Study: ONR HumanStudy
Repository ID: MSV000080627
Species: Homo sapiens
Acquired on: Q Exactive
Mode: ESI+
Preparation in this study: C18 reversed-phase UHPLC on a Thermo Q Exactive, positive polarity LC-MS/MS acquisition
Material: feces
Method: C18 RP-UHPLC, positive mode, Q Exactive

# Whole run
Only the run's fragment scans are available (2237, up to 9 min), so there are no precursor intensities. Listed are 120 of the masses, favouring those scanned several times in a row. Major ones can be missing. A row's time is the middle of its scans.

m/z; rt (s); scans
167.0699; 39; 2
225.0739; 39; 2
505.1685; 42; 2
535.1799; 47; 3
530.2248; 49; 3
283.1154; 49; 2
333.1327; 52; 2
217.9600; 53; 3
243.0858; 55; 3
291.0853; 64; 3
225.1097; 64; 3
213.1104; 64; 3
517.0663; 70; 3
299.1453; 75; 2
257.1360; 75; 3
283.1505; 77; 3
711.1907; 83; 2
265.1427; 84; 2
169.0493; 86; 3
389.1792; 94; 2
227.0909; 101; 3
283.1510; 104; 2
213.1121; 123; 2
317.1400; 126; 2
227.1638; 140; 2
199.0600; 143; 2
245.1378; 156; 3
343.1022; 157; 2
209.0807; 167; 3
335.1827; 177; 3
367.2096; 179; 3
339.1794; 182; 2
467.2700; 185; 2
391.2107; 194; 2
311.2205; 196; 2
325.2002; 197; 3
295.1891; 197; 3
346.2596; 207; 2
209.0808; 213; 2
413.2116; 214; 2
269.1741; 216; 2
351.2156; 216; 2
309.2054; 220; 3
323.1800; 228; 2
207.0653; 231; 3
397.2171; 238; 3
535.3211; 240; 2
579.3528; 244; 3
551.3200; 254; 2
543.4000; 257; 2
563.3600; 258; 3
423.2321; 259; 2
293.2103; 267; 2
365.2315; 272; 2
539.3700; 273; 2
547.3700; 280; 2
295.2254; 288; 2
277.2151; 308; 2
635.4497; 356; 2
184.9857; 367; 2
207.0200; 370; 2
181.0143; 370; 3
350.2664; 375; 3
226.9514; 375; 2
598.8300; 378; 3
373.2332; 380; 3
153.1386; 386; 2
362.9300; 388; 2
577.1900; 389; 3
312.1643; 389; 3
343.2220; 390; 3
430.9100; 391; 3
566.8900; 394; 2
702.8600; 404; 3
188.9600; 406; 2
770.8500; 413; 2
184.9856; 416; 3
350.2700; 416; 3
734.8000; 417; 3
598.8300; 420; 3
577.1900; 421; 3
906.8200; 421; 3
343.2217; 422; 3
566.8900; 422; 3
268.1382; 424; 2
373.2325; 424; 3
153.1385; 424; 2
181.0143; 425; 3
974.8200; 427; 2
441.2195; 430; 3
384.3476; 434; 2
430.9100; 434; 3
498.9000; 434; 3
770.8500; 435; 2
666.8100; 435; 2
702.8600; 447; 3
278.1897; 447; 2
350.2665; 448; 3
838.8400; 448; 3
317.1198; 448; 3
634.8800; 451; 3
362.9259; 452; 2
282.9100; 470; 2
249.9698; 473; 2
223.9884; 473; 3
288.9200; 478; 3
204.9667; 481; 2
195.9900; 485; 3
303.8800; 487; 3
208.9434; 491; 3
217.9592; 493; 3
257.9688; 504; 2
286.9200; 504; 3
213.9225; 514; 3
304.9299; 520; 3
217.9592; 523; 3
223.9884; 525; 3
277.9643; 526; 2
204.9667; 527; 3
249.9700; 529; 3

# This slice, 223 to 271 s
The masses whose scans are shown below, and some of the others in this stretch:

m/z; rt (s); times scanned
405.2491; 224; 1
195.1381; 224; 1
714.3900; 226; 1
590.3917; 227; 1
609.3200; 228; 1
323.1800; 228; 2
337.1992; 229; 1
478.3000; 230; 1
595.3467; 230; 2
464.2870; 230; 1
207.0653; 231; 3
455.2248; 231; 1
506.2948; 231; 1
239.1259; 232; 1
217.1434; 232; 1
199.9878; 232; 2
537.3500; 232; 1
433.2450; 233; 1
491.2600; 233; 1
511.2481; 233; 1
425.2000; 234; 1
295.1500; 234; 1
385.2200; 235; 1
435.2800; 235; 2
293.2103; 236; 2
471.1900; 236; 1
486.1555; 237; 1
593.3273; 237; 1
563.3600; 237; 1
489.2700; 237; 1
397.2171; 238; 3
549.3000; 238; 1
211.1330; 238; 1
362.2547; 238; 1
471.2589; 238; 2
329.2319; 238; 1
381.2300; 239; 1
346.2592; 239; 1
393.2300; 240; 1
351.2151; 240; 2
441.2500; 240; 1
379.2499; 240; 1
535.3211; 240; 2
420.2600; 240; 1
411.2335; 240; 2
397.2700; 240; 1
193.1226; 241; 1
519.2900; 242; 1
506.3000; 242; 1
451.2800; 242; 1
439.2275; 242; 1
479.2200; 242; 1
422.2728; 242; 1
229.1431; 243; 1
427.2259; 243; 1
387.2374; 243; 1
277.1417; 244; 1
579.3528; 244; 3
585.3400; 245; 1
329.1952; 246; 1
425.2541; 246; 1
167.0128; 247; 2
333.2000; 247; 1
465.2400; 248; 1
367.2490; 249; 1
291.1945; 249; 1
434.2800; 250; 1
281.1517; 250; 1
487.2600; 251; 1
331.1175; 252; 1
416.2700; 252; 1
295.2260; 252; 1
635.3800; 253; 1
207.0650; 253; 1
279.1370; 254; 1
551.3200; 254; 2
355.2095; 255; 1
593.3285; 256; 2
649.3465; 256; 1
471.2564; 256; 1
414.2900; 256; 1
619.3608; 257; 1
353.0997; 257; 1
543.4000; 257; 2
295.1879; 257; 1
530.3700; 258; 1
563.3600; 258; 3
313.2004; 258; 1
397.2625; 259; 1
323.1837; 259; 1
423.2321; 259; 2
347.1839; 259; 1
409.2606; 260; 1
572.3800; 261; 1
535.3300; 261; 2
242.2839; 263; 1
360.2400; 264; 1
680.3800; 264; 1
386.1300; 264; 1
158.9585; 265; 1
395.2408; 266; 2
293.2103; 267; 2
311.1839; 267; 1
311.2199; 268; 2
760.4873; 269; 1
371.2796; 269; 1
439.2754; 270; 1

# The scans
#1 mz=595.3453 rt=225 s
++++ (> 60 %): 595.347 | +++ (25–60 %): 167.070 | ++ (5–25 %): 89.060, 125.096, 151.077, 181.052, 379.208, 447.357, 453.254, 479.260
Ion formula probably C32H51O10+. Another ion of the same compound would help confirm this.
Fragment ions:
89.060: C4H9O2+
151.077: C9H11O2+
167.070: C9H11O3+
379.208: C21H31O6+
479.260: C26H39O8+
595.347: C32H51O10+ precursor

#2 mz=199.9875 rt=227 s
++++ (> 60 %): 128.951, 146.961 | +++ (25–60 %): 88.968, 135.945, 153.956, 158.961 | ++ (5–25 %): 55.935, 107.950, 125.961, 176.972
Reads as inorganic or metal-containing ion.

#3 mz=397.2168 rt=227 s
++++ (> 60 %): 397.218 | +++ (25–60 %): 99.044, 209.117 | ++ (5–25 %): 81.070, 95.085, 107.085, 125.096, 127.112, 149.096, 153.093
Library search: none. No formula scored well. By mass alone: 81.070 C6H9+.

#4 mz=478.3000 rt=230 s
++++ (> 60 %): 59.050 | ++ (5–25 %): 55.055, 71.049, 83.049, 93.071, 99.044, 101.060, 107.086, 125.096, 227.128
Likely formula C23H40O9 ([M+NH4]+, ion C23H44NO9+).
Fragment ions:
55.055: C4H7+
59.050: C3H7O+
71.049: C4H7O+
83.049: C5H7O+
93.071: C7H9+
99.044: C5H7O2+
101.060: C5H9O2+
107.086: C8H11+
227.128: C12H19O4+

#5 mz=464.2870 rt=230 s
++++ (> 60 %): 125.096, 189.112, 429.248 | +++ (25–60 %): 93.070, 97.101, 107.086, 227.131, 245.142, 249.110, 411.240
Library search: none. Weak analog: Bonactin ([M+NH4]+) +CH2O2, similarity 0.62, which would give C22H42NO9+. Tentative formulas, best first: C22H42NO9+, score 0.23. Precursor loses H2O + NH3 to 429.248. By mass alone: 107.086 C8H11+, 97.101 C7H13+.

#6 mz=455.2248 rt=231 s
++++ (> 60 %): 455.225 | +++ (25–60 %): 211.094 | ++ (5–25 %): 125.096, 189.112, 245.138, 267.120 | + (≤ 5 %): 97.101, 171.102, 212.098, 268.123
Ion formula probably C21H36NaO9+.
Fragment ions:
97.101: C7H13+
171.102: C9H15O3+
189.112: C9H17O4+
211.094: C9H16NaO4+
267.120: C12H20NaO5+
455.225: C21H36NaO9+ precursor

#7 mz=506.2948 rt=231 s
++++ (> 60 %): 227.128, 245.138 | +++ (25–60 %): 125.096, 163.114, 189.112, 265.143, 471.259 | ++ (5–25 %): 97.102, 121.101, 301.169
Ion formula probably C24H44NO10+.
Fragment ions:
97.102: C7H13+
121.101: C9H13+
189.112: C9H17O4+
227.128: C12H19O4+
245.138: C12H21O5+
265.143: C15H21O4+
471.259: C24H39O9+

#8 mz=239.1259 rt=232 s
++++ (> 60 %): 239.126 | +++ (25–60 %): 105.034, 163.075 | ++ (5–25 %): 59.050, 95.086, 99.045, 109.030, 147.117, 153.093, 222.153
Ion formula probably C13H19O4+. This scan alone may not settle the call.
Fragment ions:
59.050: C3H7O+
95.086: C7H11+
99.045: C5H7O2+
105.034: C7H5O+
109.030: C6H5O2+
147.117: C11H15+
163.075: C10H11O2+
239.126: C13H19O4+ precursor

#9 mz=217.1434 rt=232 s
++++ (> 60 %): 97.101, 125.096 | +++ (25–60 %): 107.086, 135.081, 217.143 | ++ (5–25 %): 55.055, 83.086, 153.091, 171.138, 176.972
Tentatively azelaic acid monoethyl ester, CCOC(=O)CCCCCCCC(=O)O (C11H20O4, [M+H]+).
Fragment ions:
55.055: C4H7+
83.086: C6H11+
97.101: C7H13+
107.086: C8H11+
135.081: C9H11O+
153.091: C9H13O2+
171.138: C10H19O2+
217.143: C11H21O4+ precursor
Possible structures for C11H20O4 [M+H]+ (probability):
azelaic acid monoethyl ester, CCOC(=O)CCCCCCCC(=O)O: 0.54
Undecanedioic acid, O=C(O)CCCCCCCCCC(=O)O: 0.03
not listed: 0.43

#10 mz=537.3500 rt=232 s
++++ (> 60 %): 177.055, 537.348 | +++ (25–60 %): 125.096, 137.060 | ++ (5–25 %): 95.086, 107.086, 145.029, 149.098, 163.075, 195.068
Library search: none. No formula scored well. By mass alone: 107.086 C8H11+, 95.086 C7H11+.

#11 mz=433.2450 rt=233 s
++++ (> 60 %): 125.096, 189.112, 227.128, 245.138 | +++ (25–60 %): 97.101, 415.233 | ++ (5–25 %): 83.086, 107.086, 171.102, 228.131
Likely magnesium adduct ion: MgC18H39N3O5S+.

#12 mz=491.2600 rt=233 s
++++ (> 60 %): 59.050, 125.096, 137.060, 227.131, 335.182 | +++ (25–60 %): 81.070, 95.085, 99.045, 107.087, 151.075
Likely formula C25H40O8 ([M+Na]+, ion C25H40NaO8+). This scan alone may not settle the call.
Fragment ions:
59.050: C3H7O+
81.070: C6H9+
95.085: C7H11+
99.045: C5H7O2+
107.087: C8H11+
137.060: C8H9O2+
151.075: C9H11O2+

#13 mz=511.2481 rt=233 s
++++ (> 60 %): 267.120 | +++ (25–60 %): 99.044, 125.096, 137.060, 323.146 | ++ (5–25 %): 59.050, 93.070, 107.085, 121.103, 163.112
Ion formula probably C24H40NaO10+.
Fragment ions:
59.050: C3H7O+
93.070: C7H9+
99.044: C5H7O2+
107.085: C8H11+
121.103: C9H13+
137.060: C8H9O2+
163.112: C11H15O+

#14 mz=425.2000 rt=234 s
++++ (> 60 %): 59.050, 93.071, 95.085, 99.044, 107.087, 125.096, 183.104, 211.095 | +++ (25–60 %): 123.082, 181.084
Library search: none. Tentative formulas, best first: C22H33O6S+, score 0.09. By mass alone: 107.087 C8H11+, 93.071 C7H9+, 59.050 C3H7O+.

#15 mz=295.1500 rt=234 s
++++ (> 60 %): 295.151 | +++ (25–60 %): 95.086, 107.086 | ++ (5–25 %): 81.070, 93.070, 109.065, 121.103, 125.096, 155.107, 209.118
Ion formula probably C14H24NaO5+. This scan alone may not settle the call.
Fragment ions:
81.070: C6H9+
93.070: C7H9+
95.086: C7H11+
107.086: C8H11+
109.065: C7H9O+
121.103: C9H13+
155.107: C9H15O2+
209.118: C12H17O3+
295.151: C14H24NaO5+ precursor

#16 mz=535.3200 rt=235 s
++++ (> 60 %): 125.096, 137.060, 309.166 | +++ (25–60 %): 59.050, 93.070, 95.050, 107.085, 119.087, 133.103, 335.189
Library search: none. No formula scored well. By mass alone: 59.050 C3H7O+.

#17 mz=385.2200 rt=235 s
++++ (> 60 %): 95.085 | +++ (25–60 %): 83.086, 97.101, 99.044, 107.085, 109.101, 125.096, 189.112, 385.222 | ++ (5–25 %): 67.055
Ion formula probably C20H33O7+. Another ion of the same compound would help confirm this.
Fragment ions:
67.055: C5H7+
83.086: C6H11+
95.085: C7H11+
97.101: C7H13+
99.044: C5H7O2+
107.085: C8H11+
109.101: C8H13+
189.112: C9H17O4+
385.222: C20H33O7+ precursor

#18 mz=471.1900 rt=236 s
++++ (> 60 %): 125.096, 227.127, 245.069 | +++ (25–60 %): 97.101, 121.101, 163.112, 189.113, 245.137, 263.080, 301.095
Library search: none. No formula scored well. By mass alone: 121.101 C9H13+, 97.101 C7H13+.

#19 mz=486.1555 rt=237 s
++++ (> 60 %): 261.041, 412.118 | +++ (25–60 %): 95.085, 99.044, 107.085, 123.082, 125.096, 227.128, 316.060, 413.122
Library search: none. No formula scored well.

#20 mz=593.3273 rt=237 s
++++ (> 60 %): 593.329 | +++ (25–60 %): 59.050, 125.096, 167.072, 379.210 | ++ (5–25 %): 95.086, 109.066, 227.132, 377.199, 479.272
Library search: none. No formula scored well. By mass alone: 109.066 C7H9O+, 95.086 C7H11+, 59.050 C3H7O+.

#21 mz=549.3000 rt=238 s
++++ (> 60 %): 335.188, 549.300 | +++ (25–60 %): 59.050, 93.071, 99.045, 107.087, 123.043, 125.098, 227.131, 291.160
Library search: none. No formula scored well. By mass alone: 107.087 C8H11+, 93.071 C7H9+, 59.050 C3H7O+.

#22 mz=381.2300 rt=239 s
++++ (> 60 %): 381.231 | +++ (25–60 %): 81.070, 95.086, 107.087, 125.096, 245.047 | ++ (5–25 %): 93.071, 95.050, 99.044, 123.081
Ion formula probably C21H33O6+. This scan alone may not settle the call.
Fragment ions:
81.070: C6H9+
93.071: C7H9+
95.050: C6H7O+
95.086: C7H11+
99.044: C5H7O2+
107.087: C8H11+
381.231: C21H33O6+ precursor

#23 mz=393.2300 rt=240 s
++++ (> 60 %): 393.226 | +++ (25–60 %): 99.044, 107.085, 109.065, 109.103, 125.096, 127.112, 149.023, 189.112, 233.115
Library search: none. No formula scored well. By mass alone: 109.103 C8H13+, 107.085 C8H11+.

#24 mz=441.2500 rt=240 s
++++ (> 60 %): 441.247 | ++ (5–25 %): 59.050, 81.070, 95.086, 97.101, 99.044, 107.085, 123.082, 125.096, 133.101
Ion formula probably C23H37O8+. Possibly formed in the source.
Fragment ions:
59.050: C3H7O+
81.070: C6H9+
95.086: C7H11+
97.101: C7H13+
99.044: C5H7O2+
107.085: C8H11+
133.101: C10H13+
441.247: C23H37O8+ precursor

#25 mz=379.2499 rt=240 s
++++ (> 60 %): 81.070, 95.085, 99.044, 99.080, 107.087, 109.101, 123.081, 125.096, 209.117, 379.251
Likely formula C22H34O5 ([M+H]+, ion C22H35O5+).
Fragment ions:
81.070: C6H9+
95.085: C7H11+
99.044: C5H7O2+
99.080: C6H11O+
107.087: C8H11+
109.101: C8H13+
209.117: C12H17O3+
379.251: C22H35O5+ precursor

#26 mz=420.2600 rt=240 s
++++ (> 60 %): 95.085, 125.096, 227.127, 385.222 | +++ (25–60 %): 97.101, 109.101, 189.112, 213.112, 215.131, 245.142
Ion formula probably C20H38NO8+. This scan alone may not settle the call.
Fragment ions:
95.085: C7H11+
97.101: C7H13+
109.101: C8H13+
189.112: C9H17O4+
213.112: C11H17O4+
227.127: C12H19O4+
385.222: C20H33O7+

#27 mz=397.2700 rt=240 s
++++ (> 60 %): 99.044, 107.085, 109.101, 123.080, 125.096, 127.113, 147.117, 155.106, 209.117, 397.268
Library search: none. Tentative formulas, best first: C21H37N2O5+, score 0.25; C26H37O3+, score 0.14. By mass alone: 127.113 C8H15O+, 107.085 C8H11+.

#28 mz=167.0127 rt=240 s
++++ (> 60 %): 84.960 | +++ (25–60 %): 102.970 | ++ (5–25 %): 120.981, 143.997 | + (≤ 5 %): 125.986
Reads as inorganic or metal-containing ion.

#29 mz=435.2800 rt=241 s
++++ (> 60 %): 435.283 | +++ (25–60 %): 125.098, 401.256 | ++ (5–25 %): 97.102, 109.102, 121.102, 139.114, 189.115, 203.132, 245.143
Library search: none. No formula scored well. By mass alone: 121.102 C9H13+, 109.102 C8H13+, 97.102 C7H13+.

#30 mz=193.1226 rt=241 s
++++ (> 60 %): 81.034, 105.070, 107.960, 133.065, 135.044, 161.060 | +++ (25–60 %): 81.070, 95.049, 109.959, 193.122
The ion is C12H17O2+.
Fragment ions:
81.034: C5H5O+
81.070: C6H9+
95.049: C6H7O+
105.070: C8H9+
133.065: C9H9O+
135.044: C8H7O2+
193.122: C12H17O2+ precursor

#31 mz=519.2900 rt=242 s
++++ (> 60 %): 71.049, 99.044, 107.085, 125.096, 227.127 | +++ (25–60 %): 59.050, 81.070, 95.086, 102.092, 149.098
Ion formula probably C27H44NaO8+. This scan alone may not settle the call.
Fragment ions:
59.050: C3H7O+
71.049: C4H7O+
81.070: C6H9+
95.086: C7H11+
99.044: C5H7O2+
107.085: C8H11+

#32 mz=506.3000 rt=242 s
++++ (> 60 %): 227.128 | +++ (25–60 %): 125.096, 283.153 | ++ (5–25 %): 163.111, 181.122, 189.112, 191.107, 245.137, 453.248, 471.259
Likely formula C24H40O10 ([M+NH4]+, ion C24H44NO10+).
Fragment ions:
163.111: C11H15O+
181.122: C11H17O2+
189.112: C9H17O4+
191.107: C12H15O2+
227.128: C12H19O4+
245.137: C12H21O5+
283.153: C15H23O5+
453.248: C24H37O8+
471.259: C24H39O9+

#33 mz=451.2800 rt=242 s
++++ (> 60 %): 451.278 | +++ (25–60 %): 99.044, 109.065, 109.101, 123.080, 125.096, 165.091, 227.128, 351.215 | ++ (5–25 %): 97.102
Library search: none. Tentative formulas, best first: C24H39N2O6+, score 0.23. By mass alone: 109.101 C8H13+, 97.102 C7H13+.

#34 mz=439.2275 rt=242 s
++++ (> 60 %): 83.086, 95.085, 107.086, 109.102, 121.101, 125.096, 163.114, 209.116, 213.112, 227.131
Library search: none. No formula scored well. By mass alone: 121.101 C9H13+, 109.102 C8H13+, 107.086 C8H11+, 83.086 C6H11+.

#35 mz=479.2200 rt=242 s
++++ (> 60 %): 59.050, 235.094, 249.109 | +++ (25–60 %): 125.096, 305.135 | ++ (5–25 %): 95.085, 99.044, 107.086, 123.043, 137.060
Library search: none. No formula scored well. By mass alone: 107.086 C8H11+, 59.050 C3H7O+.

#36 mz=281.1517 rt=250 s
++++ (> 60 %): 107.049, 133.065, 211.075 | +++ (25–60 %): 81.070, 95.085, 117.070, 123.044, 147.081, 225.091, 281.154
Likely formula C19H20O2 ([M+H]+, ion C19H21O2+).
Fragment ions:
81.070: C6H9+
95.085: C7H11+
107.049: C7H7O+
117.070: C9H9+
123.044: C7H7O2+
133.065: C9H9O+
147.081: C10H11O+
211.075: C14H11O2+
225.091: C15H13O2+
281.154: C19H21O2+ precursor
Possible structures for C19H20O2 [M+H]+ (probability):
Oc1ccc2cc1Oc1ccc(cc1)CCCC=CCC2: 0.46
not listed: 0.54

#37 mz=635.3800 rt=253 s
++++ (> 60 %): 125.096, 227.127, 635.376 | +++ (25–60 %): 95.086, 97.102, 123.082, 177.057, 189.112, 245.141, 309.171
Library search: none. No formula scored well. By mass alone: 97.102 C7H13+, 95.086 C7H11+.

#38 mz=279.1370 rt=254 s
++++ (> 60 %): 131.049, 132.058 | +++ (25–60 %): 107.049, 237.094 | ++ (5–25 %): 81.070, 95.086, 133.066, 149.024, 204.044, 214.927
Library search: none. Tentative formulas, best first: C19H19O2+, score 0.75; C11H23N2O4S+, score 0.19. If C19H19O2+: peaks explained: 133.066 C9H9O+, 131.049 C9H7O+, 107.049 C7H7O+, 95.086 C7H11+, 81.070 C6H9+.

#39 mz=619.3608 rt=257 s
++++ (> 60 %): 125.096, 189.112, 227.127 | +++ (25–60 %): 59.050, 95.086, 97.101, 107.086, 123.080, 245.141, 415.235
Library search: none. No formula scored well. By mass alone: 107.086 C8H11+, 97.101 C7H13+, 95.086 C7H11+, 59.050 C3H7O+.

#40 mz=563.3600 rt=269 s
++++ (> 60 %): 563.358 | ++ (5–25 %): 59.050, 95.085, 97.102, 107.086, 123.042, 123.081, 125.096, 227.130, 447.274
Ion formula probably C30H52NaO8+. Another ion of the same compound would help confirm this.
Fragment ions:
59.050: C3H7O+
95.085: C7H11+
97.102: C7H13+
107.086: C8H11+
123.042: C5H8NaO2+
227.130: C12H19O4+
447.274: C24H40NaO6+
563.358: C30H52NaO8+ precursor

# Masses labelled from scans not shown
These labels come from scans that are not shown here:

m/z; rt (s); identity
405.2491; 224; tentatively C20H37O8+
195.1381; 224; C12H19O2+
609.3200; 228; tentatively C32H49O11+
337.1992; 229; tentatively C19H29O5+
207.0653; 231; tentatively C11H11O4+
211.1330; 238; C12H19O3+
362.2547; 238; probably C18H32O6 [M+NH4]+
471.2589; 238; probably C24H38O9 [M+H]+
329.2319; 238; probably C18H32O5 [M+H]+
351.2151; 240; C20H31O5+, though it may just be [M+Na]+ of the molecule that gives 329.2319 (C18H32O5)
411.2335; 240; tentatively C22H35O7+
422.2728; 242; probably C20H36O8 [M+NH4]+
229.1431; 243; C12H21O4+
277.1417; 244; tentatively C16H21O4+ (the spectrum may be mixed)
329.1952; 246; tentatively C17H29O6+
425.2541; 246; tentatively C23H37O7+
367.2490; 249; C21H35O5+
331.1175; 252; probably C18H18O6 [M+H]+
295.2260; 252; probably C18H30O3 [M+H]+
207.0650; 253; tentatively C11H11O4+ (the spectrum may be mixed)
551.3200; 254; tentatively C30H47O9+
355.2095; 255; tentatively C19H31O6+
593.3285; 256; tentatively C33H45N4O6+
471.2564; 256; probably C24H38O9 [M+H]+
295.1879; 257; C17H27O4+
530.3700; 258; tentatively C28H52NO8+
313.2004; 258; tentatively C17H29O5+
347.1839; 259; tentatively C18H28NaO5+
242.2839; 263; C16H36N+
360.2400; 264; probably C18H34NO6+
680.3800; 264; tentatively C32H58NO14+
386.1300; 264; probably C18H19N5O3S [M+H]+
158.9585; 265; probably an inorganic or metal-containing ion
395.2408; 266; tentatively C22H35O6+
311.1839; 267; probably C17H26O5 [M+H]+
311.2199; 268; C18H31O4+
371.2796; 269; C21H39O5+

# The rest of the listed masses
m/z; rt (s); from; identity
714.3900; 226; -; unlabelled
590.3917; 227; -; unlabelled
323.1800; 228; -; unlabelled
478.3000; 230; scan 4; probably C23H40O9 [M+NH4]+
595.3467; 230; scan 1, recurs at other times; tentatively C32H51O10+ (perhaps background, or a peak's tail)
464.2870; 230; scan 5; unlabelled
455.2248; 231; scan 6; tentatively C21H36NaO9+
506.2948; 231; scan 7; tentatively C24H44NO10+
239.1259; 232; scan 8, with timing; tentatively C13H19O4+, though it may just be [M+Na]+ of the molecule that gives 217.1434 (tentatively azelaic acid monoethyl ester)
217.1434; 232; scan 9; tentatively azelaic acid monoethyl ester, C11H20O4 [M+H]+
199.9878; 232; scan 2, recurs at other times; probably an inorganic or metal-containing ion (perhaps background, or a peak's tail)
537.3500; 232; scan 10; unlabelled
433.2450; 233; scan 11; probably a magnesium adduct ion
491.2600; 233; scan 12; probably C25H40O8 [M+Na]+
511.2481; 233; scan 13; tentatively C24H40NaO10+
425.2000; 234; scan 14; unlabelled
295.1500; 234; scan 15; tentatively C14H24NaO5+
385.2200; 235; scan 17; tentatively C20H33O7+
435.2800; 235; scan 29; unlabelled
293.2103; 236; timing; probably [M+H-2H2O]+ of the molecule that gives 329.2319 (C18H32O5)
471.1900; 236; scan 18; unlabelled
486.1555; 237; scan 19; unlabelled
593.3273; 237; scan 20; unlabelled
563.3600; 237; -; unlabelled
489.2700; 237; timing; probably [M+H]+ of the molecule that gives 506.3000 (C24H40O10)
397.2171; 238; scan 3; unlabelled
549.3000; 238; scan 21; unlabelled
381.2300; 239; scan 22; tentatively C21H33O6+
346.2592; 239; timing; probably [M+NH4]+ of the molecule that gives 329.2319 (C18H32O5)
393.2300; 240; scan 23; unlabelled
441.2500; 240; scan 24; tentatively C23H37O8+
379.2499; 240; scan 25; probably C22H34O5 [M+H]+
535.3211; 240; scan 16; unlabelled
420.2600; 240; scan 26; tentatively C20H38NO8+
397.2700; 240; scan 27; unlabelled
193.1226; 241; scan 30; C12H17O2+
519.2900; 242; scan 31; tentatively C27H44NaO8+
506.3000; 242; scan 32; probably C24H40O10 [M+NH4]+
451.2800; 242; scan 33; unlabelled
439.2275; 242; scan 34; unlabelled
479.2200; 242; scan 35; unlabelled
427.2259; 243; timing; probably [M+Na]+ of the molecule that gives 422.2728 (C20H36O8)
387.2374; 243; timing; probably [M+H-H2O]+ of the molecule that gives 422.2728 (C20H36O8)
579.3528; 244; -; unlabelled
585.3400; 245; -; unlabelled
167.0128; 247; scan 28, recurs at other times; probably an inorganic or metal-containing ion (perhaps background, or a peak's tail)
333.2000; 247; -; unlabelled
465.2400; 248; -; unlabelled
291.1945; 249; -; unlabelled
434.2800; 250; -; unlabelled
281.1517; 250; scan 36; probably C19H20O2 [M+H]+
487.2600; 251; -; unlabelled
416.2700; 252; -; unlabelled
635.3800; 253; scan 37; unlabelled
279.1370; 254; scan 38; unlabelled
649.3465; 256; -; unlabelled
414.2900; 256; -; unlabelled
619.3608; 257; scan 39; unlabelled
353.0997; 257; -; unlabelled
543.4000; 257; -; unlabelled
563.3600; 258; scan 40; tentatively C30H52NaO8+
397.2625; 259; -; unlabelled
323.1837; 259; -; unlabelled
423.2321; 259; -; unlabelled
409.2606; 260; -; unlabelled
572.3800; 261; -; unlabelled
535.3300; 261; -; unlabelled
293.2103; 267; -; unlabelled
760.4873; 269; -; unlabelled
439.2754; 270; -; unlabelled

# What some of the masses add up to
- At 238 s, 3 masses probably come from one molecule, C18H32O5: 329.2319 [M+H]+, 346.2592 [M+NH4]+ and 293.2103 [M+H-2H2O]+.
- At 242 s, 2 masses probably come from one molecule, C24H40O10: 506.3000 [M+NH4]+ and 489.2700 [M+H]+.
- At 242 s, 3 masses probably come from one molecule, C20H36O8: 422.2728 [M+NH4]+, 427.2259 [M+Na]+ and 387.2374 [M+H-H2O]+.